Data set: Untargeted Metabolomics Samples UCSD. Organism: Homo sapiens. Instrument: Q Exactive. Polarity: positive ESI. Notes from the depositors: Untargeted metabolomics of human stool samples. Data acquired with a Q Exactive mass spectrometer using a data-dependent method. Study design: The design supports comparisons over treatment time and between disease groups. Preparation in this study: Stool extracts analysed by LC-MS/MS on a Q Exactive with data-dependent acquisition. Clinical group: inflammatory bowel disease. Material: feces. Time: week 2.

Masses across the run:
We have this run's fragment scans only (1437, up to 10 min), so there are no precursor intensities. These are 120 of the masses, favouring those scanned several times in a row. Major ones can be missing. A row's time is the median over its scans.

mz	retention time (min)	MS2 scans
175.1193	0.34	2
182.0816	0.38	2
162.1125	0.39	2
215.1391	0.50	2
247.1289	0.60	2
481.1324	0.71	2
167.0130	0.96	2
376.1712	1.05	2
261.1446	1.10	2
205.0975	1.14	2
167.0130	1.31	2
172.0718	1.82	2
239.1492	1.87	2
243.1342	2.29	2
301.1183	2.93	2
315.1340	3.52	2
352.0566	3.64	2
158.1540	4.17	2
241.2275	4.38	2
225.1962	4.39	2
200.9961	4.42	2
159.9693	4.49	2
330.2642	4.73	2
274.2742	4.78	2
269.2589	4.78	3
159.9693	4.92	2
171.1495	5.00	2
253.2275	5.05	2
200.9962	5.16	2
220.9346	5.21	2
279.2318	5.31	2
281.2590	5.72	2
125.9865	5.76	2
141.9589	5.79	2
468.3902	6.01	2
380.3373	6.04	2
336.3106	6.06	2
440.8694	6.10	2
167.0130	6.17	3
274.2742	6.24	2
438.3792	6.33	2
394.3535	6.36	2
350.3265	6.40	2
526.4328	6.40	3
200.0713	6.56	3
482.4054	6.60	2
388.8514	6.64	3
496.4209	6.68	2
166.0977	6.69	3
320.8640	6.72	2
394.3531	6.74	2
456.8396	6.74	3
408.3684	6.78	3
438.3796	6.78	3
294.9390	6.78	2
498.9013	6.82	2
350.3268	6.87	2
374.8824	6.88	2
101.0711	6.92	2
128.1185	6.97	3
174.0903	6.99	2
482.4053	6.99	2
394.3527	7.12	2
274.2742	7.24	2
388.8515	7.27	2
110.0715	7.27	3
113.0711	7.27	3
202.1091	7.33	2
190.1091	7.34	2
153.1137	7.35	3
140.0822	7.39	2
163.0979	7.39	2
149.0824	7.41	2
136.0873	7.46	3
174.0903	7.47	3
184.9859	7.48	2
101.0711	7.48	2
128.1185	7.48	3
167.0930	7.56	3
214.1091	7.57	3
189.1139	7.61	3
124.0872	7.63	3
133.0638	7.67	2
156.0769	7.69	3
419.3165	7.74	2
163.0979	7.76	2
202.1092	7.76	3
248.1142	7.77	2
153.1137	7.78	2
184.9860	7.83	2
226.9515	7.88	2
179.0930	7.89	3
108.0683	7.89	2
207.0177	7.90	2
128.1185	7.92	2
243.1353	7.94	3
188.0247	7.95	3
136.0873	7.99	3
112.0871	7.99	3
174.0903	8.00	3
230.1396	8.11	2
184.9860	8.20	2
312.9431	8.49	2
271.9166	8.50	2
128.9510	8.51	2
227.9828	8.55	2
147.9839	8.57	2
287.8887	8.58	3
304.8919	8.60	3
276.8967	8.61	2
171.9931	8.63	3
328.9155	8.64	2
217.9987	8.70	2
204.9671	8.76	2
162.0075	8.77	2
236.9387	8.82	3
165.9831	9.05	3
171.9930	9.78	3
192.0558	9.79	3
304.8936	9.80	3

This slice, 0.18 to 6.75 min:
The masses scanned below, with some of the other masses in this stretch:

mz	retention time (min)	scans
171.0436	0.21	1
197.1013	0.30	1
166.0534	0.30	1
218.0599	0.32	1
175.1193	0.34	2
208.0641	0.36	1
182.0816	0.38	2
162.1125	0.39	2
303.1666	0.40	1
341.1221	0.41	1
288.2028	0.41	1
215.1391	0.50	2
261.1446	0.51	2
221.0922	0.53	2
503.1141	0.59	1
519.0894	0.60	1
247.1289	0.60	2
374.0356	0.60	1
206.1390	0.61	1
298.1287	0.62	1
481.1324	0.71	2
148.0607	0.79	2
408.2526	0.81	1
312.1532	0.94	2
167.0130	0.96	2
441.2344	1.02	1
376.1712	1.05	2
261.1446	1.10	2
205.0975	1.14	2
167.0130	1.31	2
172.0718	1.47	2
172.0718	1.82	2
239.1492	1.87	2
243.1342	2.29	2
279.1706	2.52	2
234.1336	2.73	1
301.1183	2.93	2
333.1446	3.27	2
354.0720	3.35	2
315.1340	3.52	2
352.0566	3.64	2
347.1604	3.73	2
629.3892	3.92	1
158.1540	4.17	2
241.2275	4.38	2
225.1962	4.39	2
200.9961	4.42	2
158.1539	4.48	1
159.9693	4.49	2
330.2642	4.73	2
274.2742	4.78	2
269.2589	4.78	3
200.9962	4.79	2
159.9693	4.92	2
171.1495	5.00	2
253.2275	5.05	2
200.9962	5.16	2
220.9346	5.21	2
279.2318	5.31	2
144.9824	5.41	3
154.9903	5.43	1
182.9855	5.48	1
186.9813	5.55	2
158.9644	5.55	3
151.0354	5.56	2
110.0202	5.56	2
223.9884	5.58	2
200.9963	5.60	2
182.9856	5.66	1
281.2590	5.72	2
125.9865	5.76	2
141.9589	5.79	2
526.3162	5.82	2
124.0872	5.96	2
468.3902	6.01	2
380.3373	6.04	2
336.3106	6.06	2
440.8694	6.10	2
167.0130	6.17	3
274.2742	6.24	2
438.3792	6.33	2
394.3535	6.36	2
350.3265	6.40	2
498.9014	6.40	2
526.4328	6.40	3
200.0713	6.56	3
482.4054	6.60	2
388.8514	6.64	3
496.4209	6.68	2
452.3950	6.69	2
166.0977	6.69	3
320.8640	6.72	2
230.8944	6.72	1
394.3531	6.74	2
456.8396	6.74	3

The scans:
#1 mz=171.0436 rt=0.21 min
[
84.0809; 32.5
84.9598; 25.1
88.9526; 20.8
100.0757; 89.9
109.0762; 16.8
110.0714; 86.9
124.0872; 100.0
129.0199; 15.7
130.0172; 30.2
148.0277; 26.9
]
Small ions: 110.0714 C5H8N3+.

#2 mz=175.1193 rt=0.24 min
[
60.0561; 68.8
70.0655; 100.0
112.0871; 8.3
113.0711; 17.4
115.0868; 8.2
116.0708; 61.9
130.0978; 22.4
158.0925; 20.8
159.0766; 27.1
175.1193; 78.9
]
Arginine, C6H14N4O2, [M+H]+, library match (level 2). SMILES N=C(N)NCCCC(N)C(=O)O.
Assigned peaks:
- 70.0655 C4H8N+
- 112.0871 C5H10N3+ (CH5NO2 lost)
- 113.0711 C5H9N2O+ (CH6N2O lost)
- 115.0868 C5H11N2O+ (CH4N2O lost)
- 116.0708 C5H10NO2+ (CH5N3 lost)
- 130.0978 C5H12N3O+ (CH3NO lost)
- 158.0925 C6H12N3O2+ (NH3 lost)
- 175.1193 precursor

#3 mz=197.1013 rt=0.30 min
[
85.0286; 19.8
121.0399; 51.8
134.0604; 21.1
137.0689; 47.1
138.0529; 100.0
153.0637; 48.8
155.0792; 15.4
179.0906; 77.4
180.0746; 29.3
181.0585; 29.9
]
Appears at about the same time as scan 2, and the two masses fit one molecule, C6H14N4O2, as [M+H]+ there and [M+Na]+ here. The ion is then C6H14N4NaO2+.
Candidates for C6H14N4O2 [M+Na]+, with the chance of each:
- Arginine, NC(N)=NCCCC(N)C(=O)O: 0.31
- not listed: 0.69
Assigned peaks:
- 85.0286 C4H5O2+
- 137.0689 C5H10N2NaO+ (CH4N2O lost)
- 138.0529 C5H9NNaO2+ (CH5N3 lost)
- 153.0637 C5H10N2NaO2+ (CH4N2 lost)
- 155.0792 C5H12N2NaO2+ (CH2N2 lost)
- 179.0906 C6H12N4NaO+ (H2O lost)
- 180.0746 C6H11N3NaO2+ (NH3 lost)

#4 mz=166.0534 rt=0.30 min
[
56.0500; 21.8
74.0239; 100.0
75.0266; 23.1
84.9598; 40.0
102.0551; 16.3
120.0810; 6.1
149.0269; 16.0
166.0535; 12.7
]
[M+H]+ of Methionine sulfoxide (C5H11NO3S); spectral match. CS(=O)CCC(N)C(=O)O.
Assigned peaks:
- 56.0500 C3H6N+
- 74.0239 C2H4NO2+ (C3H8OS lost)
- 102.0551 C4H8NO2+ (CH4OS lost)
- 149.0269 C5H9O3S+ (NH3 lost)
- 166.0535 precursor

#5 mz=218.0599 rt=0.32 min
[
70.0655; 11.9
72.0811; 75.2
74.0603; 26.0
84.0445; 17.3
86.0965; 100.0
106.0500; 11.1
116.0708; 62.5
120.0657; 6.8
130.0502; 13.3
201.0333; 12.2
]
Precursor ion composition C7H12N3O3S+; no structure assigned.
Assigned peaks:
- 70.0655 C4H8N+
- 72.0811 C4H10N+
- 74.0603 C3H8NO+
- 84.0445 C4H6NO+
- 86.0965 C5H12N+
- 106.0500 C3H8NO3+
- 116.0708 C5H10NO2+
- 120.0657 C4H10NO3+ (C3H2N2S lost)
- 130.0502 C5H8NO3+ (C2H4N2S lost)
- 201.0333 C7H9N2O3S+ (NH3 lost)

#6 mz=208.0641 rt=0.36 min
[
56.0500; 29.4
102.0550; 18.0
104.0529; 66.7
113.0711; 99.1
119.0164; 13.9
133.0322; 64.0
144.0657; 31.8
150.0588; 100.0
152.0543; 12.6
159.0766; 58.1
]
Likely formula C7H13NO4S ([M+H]+, ion C7H14NO4S+). (p = 0.86).
Candidates for C7H13NO4S [M+H]+, with the chance of each:
- 2-[(2-hydroxyacetyl)amino]-4-methylsulfanylbutanoic acid, CSCCC(NC(=O)CO)C(=O)O (in silico): 0.11
- not listed: 0.89
Assigned peaks:
- 56.0500 C3H6N+
- 102.0550 C4H8NO2+
- 104.0529 C4H10NS+
- 119.0164 C4H7O2S+ (C3H7NO2 lost)
- 133.0322 C5H9O2S+ (C2H5NO2 lost)
- 144.0657 C6H10NO3+ (CH4OS lost)
- 150.0588 C5H12NO2S+ (C2H2O2 lost)

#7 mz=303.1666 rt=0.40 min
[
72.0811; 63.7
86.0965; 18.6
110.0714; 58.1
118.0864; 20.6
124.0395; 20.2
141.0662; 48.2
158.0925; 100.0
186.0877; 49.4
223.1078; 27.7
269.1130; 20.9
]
[M+H]+ of C12H22N4O5; a weak lead is Asn-Ala-Val, CC(NC(=O)C(N)CC(N)=O)C(=O)NC(C(=O)O)C(C)C or something close to it. (p = 0.63).
Assigned peaks:
- 72.0811 C4H10N+
- 86.0965 C5H12N+
- 110.0714 C5H8N3+
- 118.0864 C5H12NO2+
- 124.0395 C6H6NO2+
- 141.0662 C6H9N2O2+
- 158.0925 C6H12N3O2+
- 186.0877 C7H12N3O3+
- 223.1078 C11H15N2O3+

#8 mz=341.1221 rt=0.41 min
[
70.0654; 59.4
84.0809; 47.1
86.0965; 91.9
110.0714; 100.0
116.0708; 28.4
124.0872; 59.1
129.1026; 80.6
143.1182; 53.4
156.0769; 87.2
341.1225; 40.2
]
Elutes with scan 7, and together they fit one molecule, C12H22N4O5, as [M+H]+ there and [M+K]+ here. From this scan alone: Small ions: 156.0769 C6H10N3O2+, 143.1182 C7H15N2O+, 129.1026 C6H13N2O+, 124.0872 C6H10N3+, 116.0708 C5H10NO2+, 110.0714 C5H8N3+, 86.0965 C5H12N+, 84.0809 C5H10N+, 70.0654 C4H8N+.

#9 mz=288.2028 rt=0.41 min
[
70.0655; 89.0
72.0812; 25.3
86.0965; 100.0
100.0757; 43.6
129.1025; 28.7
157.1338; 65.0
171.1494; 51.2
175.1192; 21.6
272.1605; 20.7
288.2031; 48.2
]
Likely formula C12H25N5O3 ([M+H]+, ion C12H26N5O3+). A better scan would help confirm this. (p = 0.82).
Assigned peaks:
- 70.0655 C4H8N+
- 72.0812 C4H10N+
- 86.0965 C5H12N+
- 100.0757 C5H10NO+
- 129.1025 C6H13N2O+
- 157.1338 C8H17N2O+
- 171.1494 C9H19N2O+
- 175.1192 C6H15N4O2+
- 288.2031 precursor

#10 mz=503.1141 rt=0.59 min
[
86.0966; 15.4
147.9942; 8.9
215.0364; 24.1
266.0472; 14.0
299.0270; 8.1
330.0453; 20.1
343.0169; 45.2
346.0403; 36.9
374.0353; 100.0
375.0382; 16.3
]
[M+Na]+ of C19H24N6O5S2, probably Cefepime, CON=C(C(=O)NC1C(=O)N2C(C(=O)[O-])=C(C[N+]3(C)CCCC3)CSC12)c1csc(N)n1. (p = 0.81).
Candidates for C19H24N6O5S2 [M+Na]+, with the chance of each:
- Cefepime, CON=C(C(=O)NC1C(=O)N2C(C(=O)[O-])=C(C[N+]3(C)CCCC3)CSC12)c1csc(N)n1: 0.81
- not listed: 0.19
Assigned peaks:
- 86.0966 C5H12N+
- 147.9942 C4H3N3NaS+
- 343.0169 C11H11N4O5S2+
- 346.0403 C12H13N5NaO2S2+
- 374.0353 C13H13N5NaO3S2+

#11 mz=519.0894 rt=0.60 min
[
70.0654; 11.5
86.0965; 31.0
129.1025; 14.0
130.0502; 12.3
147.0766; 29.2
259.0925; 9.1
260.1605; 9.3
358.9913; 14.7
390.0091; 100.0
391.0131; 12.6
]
Comes out with scan 10, and together they fit one molecule, C19H24N6O5S2, as [M+Na]+ there and [M+K]+ here. From this scan alone: Small ions: 147.0766 C5H11N2O3+, 130.0502 C5H8NO3+, 129.1025 C6H13N2O+, 86.0965 C5H12N+, 70.0654 C4H8N+.

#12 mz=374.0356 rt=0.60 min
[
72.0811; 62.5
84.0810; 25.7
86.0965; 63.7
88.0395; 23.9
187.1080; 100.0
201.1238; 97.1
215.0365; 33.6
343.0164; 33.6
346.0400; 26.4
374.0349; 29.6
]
Precursor loses CO to 346.0400. Small ions: 88.0395 C3H6NO2+, 86.0965 C5H12N+, 84.0810 C5H10N+, 72.0811 C4H10N+.

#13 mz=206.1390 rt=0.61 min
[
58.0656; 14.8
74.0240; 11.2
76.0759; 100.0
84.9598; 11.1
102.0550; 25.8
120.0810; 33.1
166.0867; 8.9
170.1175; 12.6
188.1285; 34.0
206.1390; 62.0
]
[M+H]+ of C9H19NO4, probably Dexpanthenol, CC(C)(CO)C(O)C(=O)NCCCO. (p = 0.83). Likely class: Fatty Acyls.
Candidates for C9H19NO4 [M+H]+, with the chance of each:
- Dexpanthenol, CC(C)(CO)C(O)C(=O)NCCCO: 0.83
- not listed: 0.17
Assigned peaks:
- 58.0656 C3H8N+
- 74.0240 C2H4NO2+
- 76.0759 C3H10NO+
- 102.0550 C4H8NO2+
- 120.0810 C8H10N+
- 170.1175 C9H16NO2+ (2 H2O lost)
- 188.1285 C9H18NO3+ (H2O lost)
- 206.1390 precursor

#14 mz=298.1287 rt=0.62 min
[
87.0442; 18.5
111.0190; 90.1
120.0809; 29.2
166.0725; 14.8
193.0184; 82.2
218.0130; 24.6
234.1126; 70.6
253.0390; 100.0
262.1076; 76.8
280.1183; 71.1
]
Best ion formula, uncertain: C14H20NO6+. Much of the strong signal is not assigned to this ion.

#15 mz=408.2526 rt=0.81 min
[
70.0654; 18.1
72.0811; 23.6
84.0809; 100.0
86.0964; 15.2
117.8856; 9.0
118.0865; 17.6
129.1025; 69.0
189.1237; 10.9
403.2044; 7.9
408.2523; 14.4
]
Small ions: 129.1025 C6H13N2O+, 118.0865 C5H12NO2+, 86.0964 C5H12N+, 84.0809 C5H10N+, 72.0811 C4H10N+, 70.0654 C4H8N+.

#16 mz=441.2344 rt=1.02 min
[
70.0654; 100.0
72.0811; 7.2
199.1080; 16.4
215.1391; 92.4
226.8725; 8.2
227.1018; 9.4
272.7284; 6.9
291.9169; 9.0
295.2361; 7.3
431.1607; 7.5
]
Small ions: 72.0811 C4H10N+, 70.0654 C4H8N+.

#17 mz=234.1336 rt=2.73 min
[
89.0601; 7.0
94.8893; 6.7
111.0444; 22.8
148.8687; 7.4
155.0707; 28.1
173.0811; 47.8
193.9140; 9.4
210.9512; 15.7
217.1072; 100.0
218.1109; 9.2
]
[M+NH4]+ of C10H16O5, probably Lactone G (AA-DEG), O=C1CCCCC(=O)OCCOCCO1. (p = 0.82).
Candidates for C10H16O5 [M+NH4]+, with the chance of each:
- Lactone G (AA-DEG), O=C1CCCCC(=O)OCCOCCO1: 0.82
- not listed: 0.18
Assigned peaks:
- 89.0601 C4H9O2+
- 111.0444 C6H7O2+
- 155.0707 C8H11O3+
- 173.0811 C8H13O4+ (C2H7NO lost)
- 217.1072 C10H17O5+ (NH3 lost)

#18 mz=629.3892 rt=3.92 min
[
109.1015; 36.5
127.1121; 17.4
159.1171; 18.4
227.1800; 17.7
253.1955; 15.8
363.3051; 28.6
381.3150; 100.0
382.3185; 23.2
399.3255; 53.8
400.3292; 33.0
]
Likely formula C33H56O11 ([M+H]+, ion C33H57O11+). (p = 0.90).
Assigned peaks:
- 109.1015 C8H13+
- 127.1121 C8H15O+
- 159.1171 C12H15+
- 227.1800 C17H23+
- 253.1955 C19H25+
- 399.3255 C27H43O2+

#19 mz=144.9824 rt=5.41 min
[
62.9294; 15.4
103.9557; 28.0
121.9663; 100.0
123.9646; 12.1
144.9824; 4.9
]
Likely inorganic or metal-containing ion. (p = 0.80)

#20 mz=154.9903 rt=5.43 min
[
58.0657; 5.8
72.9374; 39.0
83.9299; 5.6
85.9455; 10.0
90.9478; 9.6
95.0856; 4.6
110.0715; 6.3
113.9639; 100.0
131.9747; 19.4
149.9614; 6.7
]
Likely inorganic or metal-containing ion. (p = 0.80)

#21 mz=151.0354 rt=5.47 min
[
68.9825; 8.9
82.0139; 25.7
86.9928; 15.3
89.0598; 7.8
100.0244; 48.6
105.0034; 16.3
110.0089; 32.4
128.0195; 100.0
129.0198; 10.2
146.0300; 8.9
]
Probably not a sample metabolite as such: magnesium adduct ion, MgC5H7N2O2+. (p = 0.79)

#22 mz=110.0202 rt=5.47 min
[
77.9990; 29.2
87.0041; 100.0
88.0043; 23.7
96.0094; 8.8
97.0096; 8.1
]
Likely inorganic or metal-containing ion. (p = 0.91)

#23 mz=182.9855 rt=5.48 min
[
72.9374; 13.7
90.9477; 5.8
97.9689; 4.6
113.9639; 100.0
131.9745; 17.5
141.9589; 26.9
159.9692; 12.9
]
Likely inorganic or metal-containing ion. (p = 0.80)

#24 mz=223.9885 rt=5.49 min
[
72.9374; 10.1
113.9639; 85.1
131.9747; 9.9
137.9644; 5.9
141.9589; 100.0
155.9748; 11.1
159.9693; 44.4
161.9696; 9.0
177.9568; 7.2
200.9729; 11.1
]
Likely inorganic or metal-containing ion. (p = 0.80)

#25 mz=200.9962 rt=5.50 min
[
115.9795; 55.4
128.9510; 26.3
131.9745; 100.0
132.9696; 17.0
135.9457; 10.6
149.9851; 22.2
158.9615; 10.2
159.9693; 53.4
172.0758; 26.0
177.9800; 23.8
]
Likely inorganic or metal-containing ion. (p = 0.80)

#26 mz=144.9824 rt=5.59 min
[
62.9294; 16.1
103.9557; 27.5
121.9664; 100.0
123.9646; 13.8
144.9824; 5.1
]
Likely inorganic or metal-containing ion. (p = 0.80)

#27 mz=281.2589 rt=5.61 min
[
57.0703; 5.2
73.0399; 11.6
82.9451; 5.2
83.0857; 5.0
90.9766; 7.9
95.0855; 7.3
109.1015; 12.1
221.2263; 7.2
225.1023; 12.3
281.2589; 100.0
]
Small ions: 109.1015 C8H13+, 95.0855 C7H11+, 83.0857 C6H11+, 73.0399 C2H5N2O+, 57.0703 C4H9+.

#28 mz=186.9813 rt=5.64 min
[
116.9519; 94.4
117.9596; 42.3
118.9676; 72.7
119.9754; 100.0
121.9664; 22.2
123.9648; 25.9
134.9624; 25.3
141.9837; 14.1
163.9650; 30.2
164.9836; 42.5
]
Likely inorganic or metal-containing ion. (p = 0.80)

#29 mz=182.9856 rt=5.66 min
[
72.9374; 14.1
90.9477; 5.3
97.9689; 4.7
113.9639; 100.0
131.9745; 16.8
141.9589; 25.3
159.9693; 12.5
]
Likely inorganic or metal-containing ion. (p = 0.80)

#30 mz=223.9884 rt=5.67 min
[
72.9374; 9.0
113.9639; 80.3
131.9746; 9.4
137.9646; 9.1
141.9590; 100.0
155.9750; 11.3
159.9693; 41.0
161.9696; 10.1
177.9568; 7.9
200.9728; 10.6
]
Likely inorganic or metal-containing ion. (p = 0.80)

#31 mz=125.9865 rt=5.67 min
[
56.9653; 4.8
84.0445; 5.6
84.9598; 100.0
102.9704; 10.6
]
Probably not a sample metabolite as such: calcium adduct ion, CaC3H4NO2+. (p = 0.65)

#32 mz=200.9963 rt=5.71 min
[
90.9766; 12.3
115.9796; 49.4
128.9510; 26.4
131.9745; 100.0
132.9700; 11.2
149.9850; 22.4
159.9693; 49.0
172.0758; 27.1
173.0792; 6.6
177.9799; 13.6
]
Likely inorganic or metal-containing ion. (p = 0.80)

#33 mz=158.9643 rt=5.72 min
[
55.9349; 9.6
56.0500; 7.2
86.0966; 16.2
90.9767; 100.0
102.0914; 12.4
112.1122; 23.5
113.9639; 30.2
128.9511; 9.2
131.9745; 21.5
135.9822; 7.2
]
Likely salt cluster ion. (p = 0.80)

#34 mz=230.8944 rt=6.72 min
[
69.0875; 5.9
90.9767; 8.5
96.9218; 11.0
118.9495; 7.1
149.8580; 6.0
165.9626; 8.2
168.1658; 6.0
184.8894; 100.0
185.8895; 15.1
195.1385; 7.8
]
Likely inorganic or metal-containing ion. (p = 0.80)

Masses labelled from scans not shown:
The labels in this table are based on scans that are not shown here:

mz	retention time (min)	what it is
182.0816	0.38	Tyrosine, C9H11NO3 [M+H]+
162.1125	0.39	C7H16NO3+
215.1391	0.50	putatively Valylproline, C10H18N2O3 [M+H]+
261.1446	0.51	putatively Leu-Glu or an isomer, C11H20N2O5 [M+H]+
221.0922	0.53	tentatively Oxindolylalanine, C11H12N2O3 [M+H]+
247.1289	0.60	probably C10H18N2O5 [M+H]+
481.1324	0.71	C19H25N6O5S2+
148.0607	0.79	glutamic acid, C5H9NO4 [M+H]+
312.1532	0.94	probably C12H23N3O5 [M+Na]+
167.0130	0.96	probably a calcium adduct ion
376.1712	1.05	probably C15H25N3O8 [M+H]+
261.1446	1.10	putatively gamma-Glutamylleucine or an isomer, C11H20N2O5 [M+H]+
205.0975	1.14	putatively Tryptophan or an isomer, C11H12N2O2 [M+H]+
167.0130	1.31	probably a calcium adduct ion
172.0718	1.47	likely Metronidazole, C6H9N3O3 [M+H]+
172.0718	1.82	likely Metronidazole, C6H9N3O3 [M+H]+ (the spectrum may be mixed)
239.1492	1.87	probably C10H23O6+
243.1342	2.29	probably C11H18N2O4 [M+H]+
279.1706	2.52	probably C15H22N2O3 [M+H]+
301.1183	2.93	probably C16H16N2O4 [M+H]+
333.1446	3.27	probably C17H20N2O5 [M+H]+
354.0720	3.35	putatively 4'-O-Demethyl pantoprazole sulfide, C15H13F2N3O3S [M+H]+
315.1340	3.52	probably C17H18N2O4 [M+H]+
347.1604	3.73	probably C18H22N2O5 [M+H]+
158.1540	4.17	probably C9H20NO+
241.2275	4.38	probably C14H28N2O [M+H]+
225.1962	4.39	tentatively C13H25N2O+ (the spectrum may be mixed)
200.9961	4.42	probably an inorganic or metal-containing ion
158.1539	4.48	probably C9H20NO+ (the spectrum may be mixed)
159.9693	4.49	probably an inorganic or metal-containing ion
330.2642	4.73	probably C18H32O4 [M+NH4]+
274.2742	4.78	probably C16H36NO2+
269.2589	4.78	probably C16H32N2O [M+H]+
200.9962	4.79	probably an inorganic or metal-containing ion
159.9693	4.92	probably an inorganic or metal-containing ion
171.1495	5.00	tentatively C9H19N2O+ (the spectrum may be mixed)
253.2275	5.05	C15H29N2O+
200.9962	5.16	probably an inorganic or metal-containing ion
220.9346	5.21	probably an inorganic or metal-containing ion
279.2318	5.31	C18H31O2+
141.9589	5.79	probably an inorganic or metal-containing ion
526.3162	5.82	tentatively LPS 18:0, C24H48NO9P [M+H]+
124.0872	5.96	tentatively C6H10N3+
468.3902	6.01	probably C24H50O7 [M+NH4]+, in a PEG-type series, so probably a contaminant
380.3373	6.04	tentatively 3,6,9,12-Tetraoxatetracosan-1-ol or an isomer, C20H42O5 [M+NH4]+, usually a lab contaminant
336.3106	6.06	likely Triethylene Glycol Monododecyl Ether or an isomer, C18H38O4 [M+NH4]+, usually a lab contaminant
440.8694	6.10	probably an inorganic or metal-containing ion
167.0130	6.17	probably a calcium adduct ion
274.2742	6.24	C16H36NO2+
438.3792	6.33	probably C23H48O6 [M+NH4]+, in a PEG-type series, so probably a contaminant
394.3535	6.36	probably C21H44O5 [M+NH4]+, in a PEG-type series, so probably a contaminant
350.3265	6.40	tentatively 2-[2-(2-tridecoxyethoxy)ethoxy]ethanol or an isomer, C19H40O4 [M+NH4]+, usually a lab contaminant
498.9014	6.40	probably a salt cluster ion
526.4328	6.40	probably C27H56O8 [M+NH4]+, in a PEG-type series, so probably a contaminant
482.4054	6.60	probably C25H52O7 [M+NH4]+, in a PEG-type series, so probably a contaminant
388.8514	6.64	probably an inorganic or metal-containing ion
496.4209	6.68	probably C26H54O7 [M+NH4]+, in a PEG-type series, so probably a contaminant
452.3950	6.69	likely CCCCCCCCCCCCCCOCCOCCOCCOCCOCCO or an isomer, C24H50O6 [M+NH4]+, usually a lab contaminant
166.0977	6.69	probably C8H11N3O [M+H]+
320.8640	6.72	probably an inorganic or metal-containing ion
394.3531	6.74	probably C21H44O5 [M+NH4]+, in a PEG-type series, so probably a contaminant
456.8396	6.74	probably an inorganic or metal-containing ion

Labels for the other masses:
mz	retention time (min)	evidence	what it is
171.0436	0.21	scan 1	no label
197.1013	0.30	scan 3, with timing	probably [M+Na]+ of the molecule that gives 175.1193 (putatively Arginine)
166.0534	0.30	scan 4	putatively Methionine sulfoxide, C5H11NO3S [M+H]+
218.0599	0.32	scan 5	C7H12N3O3S+
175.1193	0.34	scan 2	putatively Arginine, C6H14N4O2 [M+H]+
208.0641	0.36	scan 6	probably C7H13NO4S [M+H]+
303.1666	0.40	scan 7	tentatively Asn-Ala-Val or an isomer, C12H22N4O5 [M+H]+
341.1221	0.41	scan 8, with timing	probably [M+K]+ of the molecule that gives 303.1666 (tentatively Asn-Ala-Val or an isomer)
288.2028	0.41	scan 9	probably C12H25N5O3 [M+H]+
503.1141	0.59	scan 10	likely Cefepime, C19H24N6O5S2 [M+Na]+
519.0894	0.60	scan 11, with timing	probably [M+K]+ of the molecule that gives 503.1141 (likely Cefepime)
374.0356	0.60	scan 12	no label
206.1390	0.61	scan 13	likely Dexpanthenol, C9H19NO4 [M+H]+
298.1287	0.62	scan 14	tentatively C14H20NO6+ (the spectrum may be mixed)
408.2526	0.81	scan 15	no label
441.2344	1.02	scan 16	no label
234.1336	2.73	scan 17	likely Lactone G (AA-DEG), C10H16O5 [M+NH4]+, usually a lab contaminant
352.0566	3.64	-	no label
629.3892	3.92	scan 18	probably C33H56O11 [M+H]+
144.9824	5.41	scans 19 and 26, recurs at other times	probably an inorganic or metal-containing ion (perhaps background, or a peak's tail)
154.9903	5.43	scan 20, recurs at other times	probably an inorganic or metal-containing ion (perhaps background, or a peak's tail)
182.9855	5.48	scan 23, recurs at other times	probably an inorganic or metal-containing ion (perhaps background, or a peak's tail)
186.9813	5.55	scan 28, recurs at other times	probably an inorganic or metal-containing ion (perhaps background, or a peak's tail)
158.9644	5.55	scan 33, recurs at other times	probably a salt cluster ion (perhaps background, or a peak's tail)
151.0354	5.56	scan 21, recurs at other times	probably a magnesium adduct ion (perhaps background, or a peak's tail)
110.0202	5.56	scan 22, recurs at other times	probably an inorganic or metal-containing ion (perhaps background, or a peak's tail)
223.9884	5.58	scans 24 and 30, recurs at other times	probably an inorganic or metal-containing ion (perhaps background, or a peak's tail)
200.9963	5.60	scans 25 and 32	probably an inorganic or metal-containing ion
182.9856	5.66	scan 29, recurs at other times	probably an inorganic or metal-containing ion (perhaps background, or a peak's tail)
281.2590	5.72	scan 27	no label
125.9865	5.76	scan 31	probably a calcium adduct ion
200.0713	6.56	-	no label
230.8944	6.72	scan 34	probably an inorganic or metal-containing ion

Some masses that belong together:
- At 0.34 min, 2 masses probably come from one molecule, putatively Arginine (C6H14N4O2): 175.1193 [M+H]+ and 197.1013 [M+Na]+.
- At 0.40 min, 2 masses probably come from one molecule, tentatively Asn-Ala-Val or an isomer (C12H22N4O5): 303.1666 [M+H]+ and 341.1221 [M+K]+.
- At 0.59 min, 2 masses probably come from one molecule, likely Cefepime (C19H24N6O5S2): 503.1141 [M+Na]+ and 519.0894 [M+K]+.